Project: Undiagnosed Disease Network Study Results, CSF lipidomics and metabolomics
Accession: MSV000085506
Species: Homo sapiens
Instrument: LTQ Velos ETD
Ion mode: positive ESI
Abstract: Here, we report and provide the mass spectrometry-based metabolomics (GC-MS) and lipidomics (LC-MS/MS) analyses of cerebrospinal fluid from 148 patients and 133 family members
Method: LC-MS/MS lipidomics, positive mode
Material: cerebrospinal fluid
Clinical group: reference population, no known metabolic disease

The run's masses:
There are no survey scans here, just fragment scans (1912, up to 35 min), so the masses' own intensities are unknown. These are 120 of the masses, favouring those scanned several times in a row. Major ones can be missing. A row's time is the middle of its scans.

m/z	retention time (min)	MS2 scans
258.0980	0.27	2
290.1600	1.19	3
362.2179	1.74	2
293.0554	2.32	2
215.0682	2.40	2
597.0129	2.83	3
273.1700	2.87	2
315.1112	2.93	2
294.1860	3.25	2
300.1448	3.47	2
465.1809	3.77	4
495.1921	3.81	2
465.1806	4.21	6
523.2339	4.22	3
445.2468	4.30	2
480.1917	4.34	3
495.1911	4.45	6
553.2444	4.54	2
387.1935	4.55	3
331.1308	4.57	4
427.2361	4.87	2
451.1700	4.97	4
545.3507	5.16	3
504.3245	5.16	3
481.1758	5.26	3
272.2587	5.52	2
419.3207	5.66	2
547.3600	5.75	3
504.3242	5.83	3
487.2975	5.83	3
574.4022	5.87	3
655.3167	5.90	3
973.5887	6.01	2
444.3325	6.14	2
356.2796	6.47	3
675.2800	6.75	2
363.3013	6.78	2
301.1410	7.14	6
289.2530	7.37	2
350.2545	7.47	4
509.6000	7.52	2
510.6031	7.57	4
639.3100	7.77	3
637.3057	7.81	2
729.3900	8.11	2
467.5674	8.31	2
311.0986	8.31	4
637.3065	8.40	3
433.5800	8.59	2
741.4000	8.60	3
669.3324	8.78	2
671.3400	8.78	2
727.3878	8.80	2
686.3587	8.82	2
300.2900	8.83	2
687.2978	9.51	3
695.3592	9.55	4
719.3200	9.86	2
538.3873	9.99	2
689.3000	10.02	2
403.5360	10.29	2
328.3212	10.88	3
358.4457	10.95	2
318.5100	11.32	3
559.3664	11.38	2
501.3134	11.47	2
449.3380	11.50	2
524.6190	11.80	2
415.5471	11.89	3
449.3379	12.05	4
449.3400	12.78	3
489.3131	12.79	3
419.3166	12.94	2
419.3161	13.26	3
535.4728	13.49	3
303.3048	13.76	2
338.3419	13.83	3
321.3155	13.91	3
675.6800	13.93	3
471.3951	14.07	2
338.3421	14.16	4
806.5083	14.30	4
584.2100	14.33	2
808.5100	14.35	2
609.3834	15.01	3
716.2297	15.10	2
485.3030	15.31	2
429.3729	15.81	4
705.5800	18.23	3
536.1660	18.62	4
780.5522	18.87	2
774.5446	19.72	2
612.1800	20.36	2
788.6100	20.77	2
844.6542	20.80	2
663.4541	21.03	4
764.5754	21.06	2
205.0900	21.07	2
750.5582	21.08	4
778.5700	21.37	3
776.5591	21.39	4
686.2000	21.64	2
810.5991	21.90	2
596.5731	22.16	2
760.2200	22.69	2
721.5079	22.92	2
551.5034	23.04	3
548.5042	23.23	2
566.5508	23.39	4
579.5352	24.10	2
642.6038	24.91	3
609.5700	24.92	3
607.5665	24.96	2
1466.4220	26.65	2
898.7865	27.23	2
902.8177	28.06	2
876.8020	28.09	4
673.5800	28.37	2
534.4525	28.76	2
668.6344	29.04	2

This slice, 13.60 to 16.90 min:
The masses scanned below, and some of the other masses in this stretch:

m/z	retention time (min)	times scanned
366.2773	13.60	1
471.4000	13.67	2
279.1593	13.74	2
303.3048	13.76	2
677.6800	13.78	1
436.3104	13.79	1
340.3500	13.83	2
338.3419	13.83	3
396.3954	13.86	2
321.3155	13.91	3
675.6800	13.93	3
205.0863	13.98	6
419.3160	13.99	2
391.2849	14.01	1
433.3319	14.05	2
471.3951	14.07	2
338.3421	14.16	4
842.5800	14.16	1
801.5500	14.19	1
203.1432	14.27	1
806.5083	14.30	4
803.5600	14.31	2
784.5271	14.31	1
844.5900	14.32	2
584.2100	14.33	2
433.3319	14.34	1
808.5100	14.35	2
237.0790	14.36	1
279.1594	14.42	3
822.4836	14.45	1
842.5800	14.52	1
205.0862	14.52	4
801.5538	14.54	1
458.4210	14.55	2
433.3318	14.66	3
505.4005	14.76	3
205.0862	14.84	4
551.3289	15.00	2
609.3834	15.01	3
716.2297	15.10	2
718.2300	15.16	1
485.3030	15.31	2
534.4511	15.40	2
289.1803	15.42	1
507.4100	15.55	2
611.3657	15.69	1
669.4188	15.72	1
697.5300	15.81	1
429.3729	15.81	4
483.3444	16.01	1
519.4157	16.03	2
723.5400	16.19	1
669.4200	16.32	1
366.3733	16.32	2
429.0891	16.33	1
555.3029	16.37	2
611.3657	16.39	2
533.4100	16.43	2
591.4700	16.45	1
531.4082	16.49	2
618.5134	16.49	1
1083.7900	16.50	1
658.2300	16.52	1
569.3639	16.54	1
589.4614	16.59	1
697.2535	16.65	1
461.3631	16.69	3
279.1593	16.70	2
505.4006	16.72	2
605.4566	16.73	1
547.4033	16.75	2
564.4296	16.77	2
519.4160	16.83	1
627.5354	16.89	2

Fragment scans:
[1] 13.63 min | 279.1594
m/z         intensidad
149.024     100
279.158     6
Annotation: [M+H]+ of C16H22O4; a weak lead is Dibutyl phthalate, CCCCOC(=O)c1ccccc1C(=O)OCCCC or something close to it. Likely class: Benzene and substituted derivatives.
Annotated peaks: 149.024 C8H5O3+ | 279.158 C16H23O4+ precursor

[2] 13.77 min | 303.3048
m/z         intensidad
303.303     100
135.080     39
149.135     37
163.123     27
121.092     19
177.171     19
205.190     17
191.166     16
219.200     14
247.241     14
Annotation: No confident match or formula.

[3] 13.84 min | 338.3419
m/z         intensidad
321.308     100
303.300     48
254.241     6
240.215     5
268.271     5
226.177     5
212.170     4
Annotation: Best ion formula, uncertain: C22H44NO+. Much of the strong signal is not assigned to this ion.

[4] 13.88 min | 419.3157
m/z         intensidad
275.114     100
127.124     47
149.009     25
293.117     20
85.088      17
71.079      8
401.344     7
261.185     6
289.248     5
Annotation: Ion formula C26H43O4+; adduct and structure open. This scan alone may not settle the call. Much of the strong signal is not assigned to this ion.

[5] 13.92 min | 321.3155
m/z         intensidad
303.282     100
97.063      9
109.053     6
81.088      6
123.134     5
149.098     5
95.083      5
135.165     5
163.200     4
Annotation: Ion formula C22H41O+; adduct and structure open. This scan alone may not settle the call. Much of the strong signal is not assigned to this ion.

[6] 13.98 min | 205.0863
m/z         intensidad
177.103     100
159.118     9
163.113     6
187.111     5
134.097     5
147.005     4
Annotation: Ion formula C12H13O3+; adduct and structure open. This scan alone may not settle the call.

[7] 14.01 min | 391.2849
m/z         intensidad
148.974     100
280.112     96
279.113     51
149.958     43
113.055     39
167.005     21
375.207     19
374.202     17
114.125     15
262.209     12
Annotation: Best ion formula, uncertain: C24H39O4+. This scan alone may not settle the call. Much of the strong signal is not assigned to this ion.

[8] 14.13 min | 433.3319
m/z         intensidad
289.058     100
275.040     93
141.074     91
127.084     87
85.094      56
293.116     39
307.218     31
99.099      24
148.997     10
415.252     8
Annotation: Best ion formula, uncertain: C27H45O4+. This scan alone may not settle the call. Much of the strong signal is not assigned to this ion.

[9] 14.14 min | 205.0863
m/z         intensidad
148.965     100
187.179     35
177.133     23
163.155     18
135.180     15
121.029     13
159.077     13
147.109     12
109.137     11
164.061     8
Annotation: Best ion formula, uncertain: C12H13O3+. This scan alone may not settle the call. Much of the strong signal is not assigned to this ion.

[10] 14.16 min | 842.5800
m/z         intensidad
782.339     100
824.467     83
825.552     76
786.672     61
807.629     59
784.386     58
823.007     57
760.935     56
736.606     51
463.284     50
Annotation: Best ion formula, uncertain: C50H76N5O6+. Another ion of the same compound would help confirm this.

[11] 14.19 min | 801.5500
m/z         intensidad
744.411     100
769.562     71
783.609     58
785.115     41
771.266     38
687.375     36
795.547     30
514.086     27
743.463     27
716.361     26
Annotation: Best ion formula, uncertain: C48H73N4O6+. This scan alone may not settle the call.

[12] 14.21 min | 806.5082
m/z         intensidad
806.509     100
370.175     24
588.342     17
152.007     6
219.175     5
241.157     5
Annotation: [M+Na]+ of C48H69N3O6; a weak lead is CC(C)Cc1cc(Cn2c(=O)n(Cc3cc(CC(C)C)c(O)c(C(C)(C)C)c3)c(=O)n(Cc3cc(CC(C)C)c(O)c(C(C)(C)C)c3)c2=O)cc(C(C)(C)C)c1O or something close to it. Likely class: Benzene and substituted derivatives.
Annotated peaks: 152.007 C3H3N3NaO3+ | 219.175 C15H23O+ | 241.157 C15H22NaO+ | 370.175 C18H25N3NaO4+ | 806.509 C48H69N3NaO6+ precursor

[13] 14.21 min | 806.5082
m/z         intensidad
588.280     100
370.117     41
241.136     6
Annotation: Best ion formula, uncertain: C48H69N3NaO6+. This scan alone may not settle the call.

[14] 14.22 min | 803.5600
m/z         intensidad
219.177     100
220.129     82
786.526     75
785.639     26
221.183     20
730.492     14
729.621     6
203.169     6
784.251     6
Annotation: Best ion formula, uncertain: C48H73N4O6+. What was isolated is the M+2 isotope of that ion.

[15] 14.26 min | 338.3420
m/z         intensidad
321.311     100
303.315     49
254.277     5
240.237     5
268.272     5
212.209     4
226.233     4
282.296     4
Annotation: Ion formula C22H44NO+; adduct and structure open. This scan alone may not settle the call.

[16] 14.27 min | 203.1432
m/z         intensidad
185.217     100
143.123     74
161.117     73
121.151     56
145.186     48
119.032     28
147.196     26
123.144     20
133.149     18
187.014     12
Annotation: Best ion formula, uncertain: C14H19O+. This scan alone may not settle the call. Much of the strong signal is not assigned to this ion.

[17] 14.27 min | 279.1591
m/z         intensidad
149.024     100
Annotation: C16H23O4+; most likely C16H22O4 as [M+H]+. No structure assigned. Likely class: Benzene and substituted derivatives. This scan alone may not settle the call.
Annotated peaks: 149.024 C8H5O3+

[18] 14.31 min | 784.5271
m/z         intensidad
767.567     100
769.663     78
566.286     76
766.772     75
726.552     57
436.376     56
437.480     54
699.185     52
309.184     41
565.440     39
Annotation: Comes out with scan 12, and together they fit one molecule, C48H69N3O6, as [M+Na]+ there and [M+H]+ here. So this ion is probably C48H70N3O6+.

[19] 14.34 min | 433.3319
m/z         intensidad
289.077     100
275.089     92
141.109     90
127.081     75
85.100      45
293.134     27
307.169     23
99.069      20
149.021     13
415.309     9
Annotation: Best ion formula, uncertain: C27H45O4+. This scan alone may not settle the call. Much of the strong signal is not assigned to this ion.

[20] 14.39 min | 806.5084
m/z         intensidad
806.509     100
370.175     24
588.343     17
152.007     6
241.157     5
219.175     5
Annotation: [M+Na]+ of C48H69N3O6; a weak lead is CC(C)Cc1cc(Cn2c(=O)n(Cc3cc(CC(C)C)c(O)c(C(C)(C)C)c3)c(=O)n(Cc3cc(CC(C)C)c(O)c(C(C)(C)C)c3)c2=O)cc(C(C)(C)C)c1O or something close to it. Likely class: Benzene and substituted derivatives.
Annotated peaks: 152.007 C3H3N3NaO3+ | 219.175 C15H23O+ | 241.157 C15H22NaO+ | 370.175 C18H25N3NaO4+ | 806.509 C48H69N3NaO6+ precursor

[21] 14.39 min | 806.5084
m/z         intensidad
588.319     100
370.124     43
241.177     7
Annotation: C48H69N3NaO6+; most likely C48H69N3O6 as [M+Na]+. No structure assigned. Likely class: Benzene and substituted derivatives. This scan alone may not settle the call.
Annotated peaks: 241.177 C12H26NaO3+ | 370.124 C27H16NO+ | 588.319 C36H43N3NaO3+

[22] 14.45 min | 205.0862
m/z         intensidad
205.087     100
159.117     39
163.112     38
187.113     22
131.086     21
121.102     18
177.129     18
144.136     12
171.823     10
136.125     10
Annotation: Best ion formula, uncertain: C12H13O3+. This scan alone may not settle the call.

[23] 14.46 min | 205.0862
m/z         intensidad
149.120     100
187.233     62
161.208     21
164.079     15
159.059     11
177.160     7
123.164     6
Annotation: Best ion formula, uncertain: C12H13O3+. This scan alone may not settle the call. Much of the strong signal is not assigned to this ion.

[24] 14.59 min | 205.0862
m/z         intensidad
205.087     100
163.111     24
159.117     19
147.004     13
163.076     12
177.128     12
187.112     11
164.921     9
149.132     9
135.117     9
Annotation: Best ion formula, uncertain: C12H13O3+. This scan alone may not settle the call.

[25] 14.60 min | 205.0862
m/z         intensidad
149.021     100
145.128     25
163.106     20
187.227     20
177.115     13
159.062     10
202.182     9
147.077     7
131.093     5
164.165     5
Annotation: Best ion formula, uncertain: C12H13O3+. This scan alone may not settle the call. Much of the strong signal is not assigned to this ion.

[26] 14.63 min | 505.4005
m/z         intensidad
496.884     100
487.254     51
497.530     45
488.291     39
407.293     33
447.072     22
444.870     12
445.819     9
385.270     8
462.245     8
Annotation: Best ion formula, uncertain: C30H53N2O4+. This scan alone may not settle the call. Much of the strong signal is not assigned to this ion.

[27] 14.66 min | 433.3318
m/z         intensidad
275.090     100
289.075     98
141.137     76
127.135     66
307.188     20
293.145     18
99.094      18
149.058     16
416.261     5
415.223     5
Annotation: Best ion formula, uncertain: C27H45O4+. This scan alone may not settle the call. Much of the strong signal is not assigned to this ion.

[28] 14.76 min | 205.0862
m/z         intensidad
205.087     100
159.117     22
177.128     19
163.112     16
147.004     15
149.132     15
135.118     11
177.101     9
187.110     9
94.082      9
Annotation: Best ion formula, uncertain: C12H13O3+. This scan alone may not settle the call.

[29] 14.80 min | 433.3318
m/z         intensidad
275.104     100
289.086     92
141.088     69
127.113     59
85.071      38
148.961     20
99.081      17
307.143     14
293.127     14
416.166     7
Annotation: Ion formula C27H45O4+; adduct and structure open. This scan alone may not settle the call. Much of the strong signal is not assigned to this ion.

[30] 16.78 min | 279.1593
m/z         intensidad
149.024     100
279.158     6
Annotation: C16H23O4+; most likely C16H22O4 as [M+H]+. No structure assigned. Likely class: Benzene and substituted derivatives.
Annotated peaks: 149.024 C8H5O3+ | 279.158 C16H23O4+ precursor
Structure candidates for C16H22O4 [M+H]+, most likely first: Dibutyl phthalate, CCCCOC(=O)c1ccccc1C(=O)OCCCC: 30% | Diisobutyl phthalate, CC(C)COC(=O)c1ccccc1C(=O)OCC(C)C: 7% | Octyl hydrogen phthalate, CCCCCCCCOC(=O)c1ccccc1C(=O)O: 7% | none of these: 56%

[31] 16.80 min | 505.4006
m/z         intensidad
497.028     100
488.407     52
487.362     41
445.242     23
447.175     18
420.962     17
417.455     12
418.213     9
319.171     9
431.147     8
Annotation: Best ion formula, uncertain: C30H53N2O4+. This scan alone may not settle the call. Much of the strong signal is not assigned to this ion.

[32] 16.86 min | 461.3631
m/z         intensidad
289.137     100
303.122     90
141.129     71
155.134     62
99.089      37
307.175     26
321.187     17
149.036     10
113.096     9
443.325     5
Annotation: Best ion formula, uncertain: C29H49O4+. This scan alone may not settle the call. Much of the strong signal is not assigned to this ion.

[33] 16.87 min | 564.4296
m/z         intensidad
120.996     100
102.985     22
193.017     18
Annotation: C30H62NO6S+; most likely C30H58O6S as [M+NH4]+. No structure assigned.
Annotated peaks: 102.985 C3H3O2S+ | 120.996 C3H5O3S+ | 193.017 C6H9O5S+
Structure candidates for C30H58O6S [M+NH4]+, most likely first: Propanoic acid, 3,3'-sulfonylbis-, didodecyl ester, CCCCCCCCCCCCOC(=O)CCS(=O)(=O)CCC(=O)OCCCCCCCCCCCC: 46% | none of these: 54%

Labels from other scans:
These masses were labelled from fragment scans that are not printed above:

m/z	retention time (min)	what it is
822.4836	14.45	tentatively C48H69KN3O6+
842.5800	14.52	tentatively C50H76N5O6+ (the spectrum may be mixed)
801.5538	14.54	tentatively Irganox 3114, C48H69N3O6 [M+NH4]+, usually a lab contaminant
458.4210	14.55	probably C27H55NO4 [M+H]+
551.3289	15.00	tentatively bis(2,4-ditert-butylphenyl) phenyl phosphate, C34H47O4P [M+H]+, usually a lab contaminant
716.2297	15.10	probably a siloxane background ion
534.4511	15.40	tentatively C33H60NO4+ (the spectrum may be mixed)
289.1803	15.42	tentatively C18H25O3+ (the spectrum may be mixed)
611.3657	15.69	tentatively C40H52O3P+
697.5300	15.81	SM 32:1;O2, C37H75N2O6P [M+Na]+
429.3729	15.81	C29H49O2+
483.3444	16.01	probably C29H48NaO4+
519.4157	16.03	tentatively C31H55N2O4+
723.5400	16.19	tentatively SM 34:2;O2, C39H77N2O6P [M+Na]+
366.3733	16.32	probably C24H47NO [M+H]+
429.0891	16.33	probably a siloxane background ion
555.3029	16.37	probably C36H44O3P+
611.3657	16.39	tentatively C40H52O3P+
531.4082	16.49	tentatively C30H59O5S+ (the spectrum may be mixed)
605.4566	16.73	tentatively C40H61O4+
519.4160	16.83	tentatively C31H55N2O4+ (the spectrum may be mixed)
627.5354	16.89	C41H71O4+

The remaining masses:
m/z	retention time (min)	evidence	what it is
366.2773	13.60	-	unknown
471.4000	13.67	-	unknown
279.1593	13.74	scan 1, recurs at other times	tentatively Dibutyl phthalate or an isomer, C16H22O4 [M+H]+, usually a lab contaminant (perhaps background, or a peak's tail)
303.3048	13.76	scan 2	unknown
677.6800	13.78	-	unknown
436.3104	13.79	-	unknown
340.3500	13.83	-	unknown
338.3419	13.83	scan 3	tentatively C22H44NO+ (the spectrum may be mixed)
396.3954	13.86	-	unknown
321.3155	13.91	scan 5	probably C22H41O+ (the spectrum may be mixed)
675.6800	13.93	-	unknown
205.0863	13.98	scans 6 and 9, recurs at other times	probably C12H13O3+ (perhaps background, or a peak's tail)
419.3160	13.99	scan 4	probably C26H43O4+ (the spectrum may be mixed)
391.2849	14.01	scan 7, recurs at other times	tentatively C24H39O4+ (the spectrum may be mixed) (perhaps background, or a peak's tail)
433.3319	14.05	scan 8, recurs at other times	tentatively C27H45O4+ (the spectrum may be mixed) (perhaps background, or a peak's tail)
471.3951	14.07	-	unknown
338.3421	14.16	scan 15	probably C22H44NO+
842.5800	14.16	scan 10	tentatively C50H76N5O6+
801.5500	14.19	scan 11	tentatively C48H73N4O6+
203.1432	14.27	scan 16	tentatively C14H19O+ (the spectrum may be mixed)
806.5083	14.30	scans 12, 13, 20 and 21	tentatively CC(C)Cc1cc(Cn2c(=O)n(Cc3cc(CC(C)C)c(O)c(C(C)(C)C)c3)c(=O)n(Cc3cc(CC(C)C)c(O)c(C(C)(C)C)c3)c2=O)cc(C(C)(C)C)c1O or an isomer, C48H69N3O6 [M+Na]+, usually a lab contaminant
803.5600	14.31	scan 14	perhaps an isotope peak of C48H73N4O6+
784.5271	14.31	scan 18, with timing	probably [M+H]+ of the molecule that gives 806.5083 (C48H69N3O6), usually a lab contaminant
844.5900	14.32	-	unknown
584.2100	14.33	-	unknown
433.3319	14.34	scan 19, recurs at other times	tentatively C27H45O4+ (the spectrum may be mixed) (perhaps background, or a peak's tail)
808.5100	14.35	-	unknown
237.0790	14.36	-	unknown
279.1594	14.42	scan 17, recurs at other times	probably C16H22O4 [M+H]+ (perhaps background, or a peak's tail)
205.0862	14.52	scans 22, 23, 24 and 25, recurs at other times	tentatively C12H13O3+ (perhaps background, or a peak's tail)
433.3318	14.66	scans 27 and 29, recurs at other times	tentatively C27H45O4+ (the spectrum may be mixed) (perhaps background, or a peak's tail)
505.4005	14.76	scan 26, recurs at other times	tentatively C30H53N2O4+ (the spectrum may be mixed) (perhaps background, or a peak's tail)
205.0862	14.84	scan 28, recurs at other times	tentatively C12H13O3+ (perhaps background, or a peak's tail)
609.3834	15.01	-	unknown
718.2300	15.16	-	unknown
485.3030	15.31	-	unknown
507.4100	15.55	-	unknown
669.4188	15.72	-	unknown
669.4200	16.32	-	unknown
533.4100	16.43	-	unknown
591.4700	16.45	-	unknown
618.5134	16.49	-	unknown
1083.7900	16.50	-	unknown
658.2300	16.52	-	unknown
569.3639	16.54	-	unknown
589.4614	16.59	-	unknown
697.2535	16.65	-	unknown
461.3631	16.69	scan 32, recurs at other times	tentatively C29H49O4+ (the spectrum may be mixed) (perhaps background, or a peak's tail)
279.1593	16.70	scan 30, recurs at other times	probably C16H22O4 [M+H]+ (perhaps background, or a peak's tail)
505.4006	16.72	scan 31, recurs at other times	tentatively C30H53N2O4+ (the spectrum may be mixed) (perhaps background, or a peak's tail)
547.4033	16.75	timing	probably [M+H]+ of the molecule that gives 564.4296 (C30H58O6S)
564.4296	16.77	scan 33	probably C30H58O6S [M+NH4]+

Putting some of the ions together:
- At 14.30 min, 2 masses probably come from one molecule, tentatively CC(C)Cc1cc(Cn2c(=O)n(Cc3cc(CC(C)C)c(O)c(C(C)(C)C)c3)c(=O)n(Cc3cc(CC(C)C)c(O)c(C(C)(C)C)c3)c2=O)cc(C(C)(C)C)c1O or an isomer (C48H69N3O6), usually a lab contaminant: 806.5083 [M+Na]+ and 784.5271 [M+H]+.
- At 16.77 min, 2 masses probably come from one molecule, C30H58O6S: 564.4296 [M+NH4]+ and 547.4033 [M+H]+.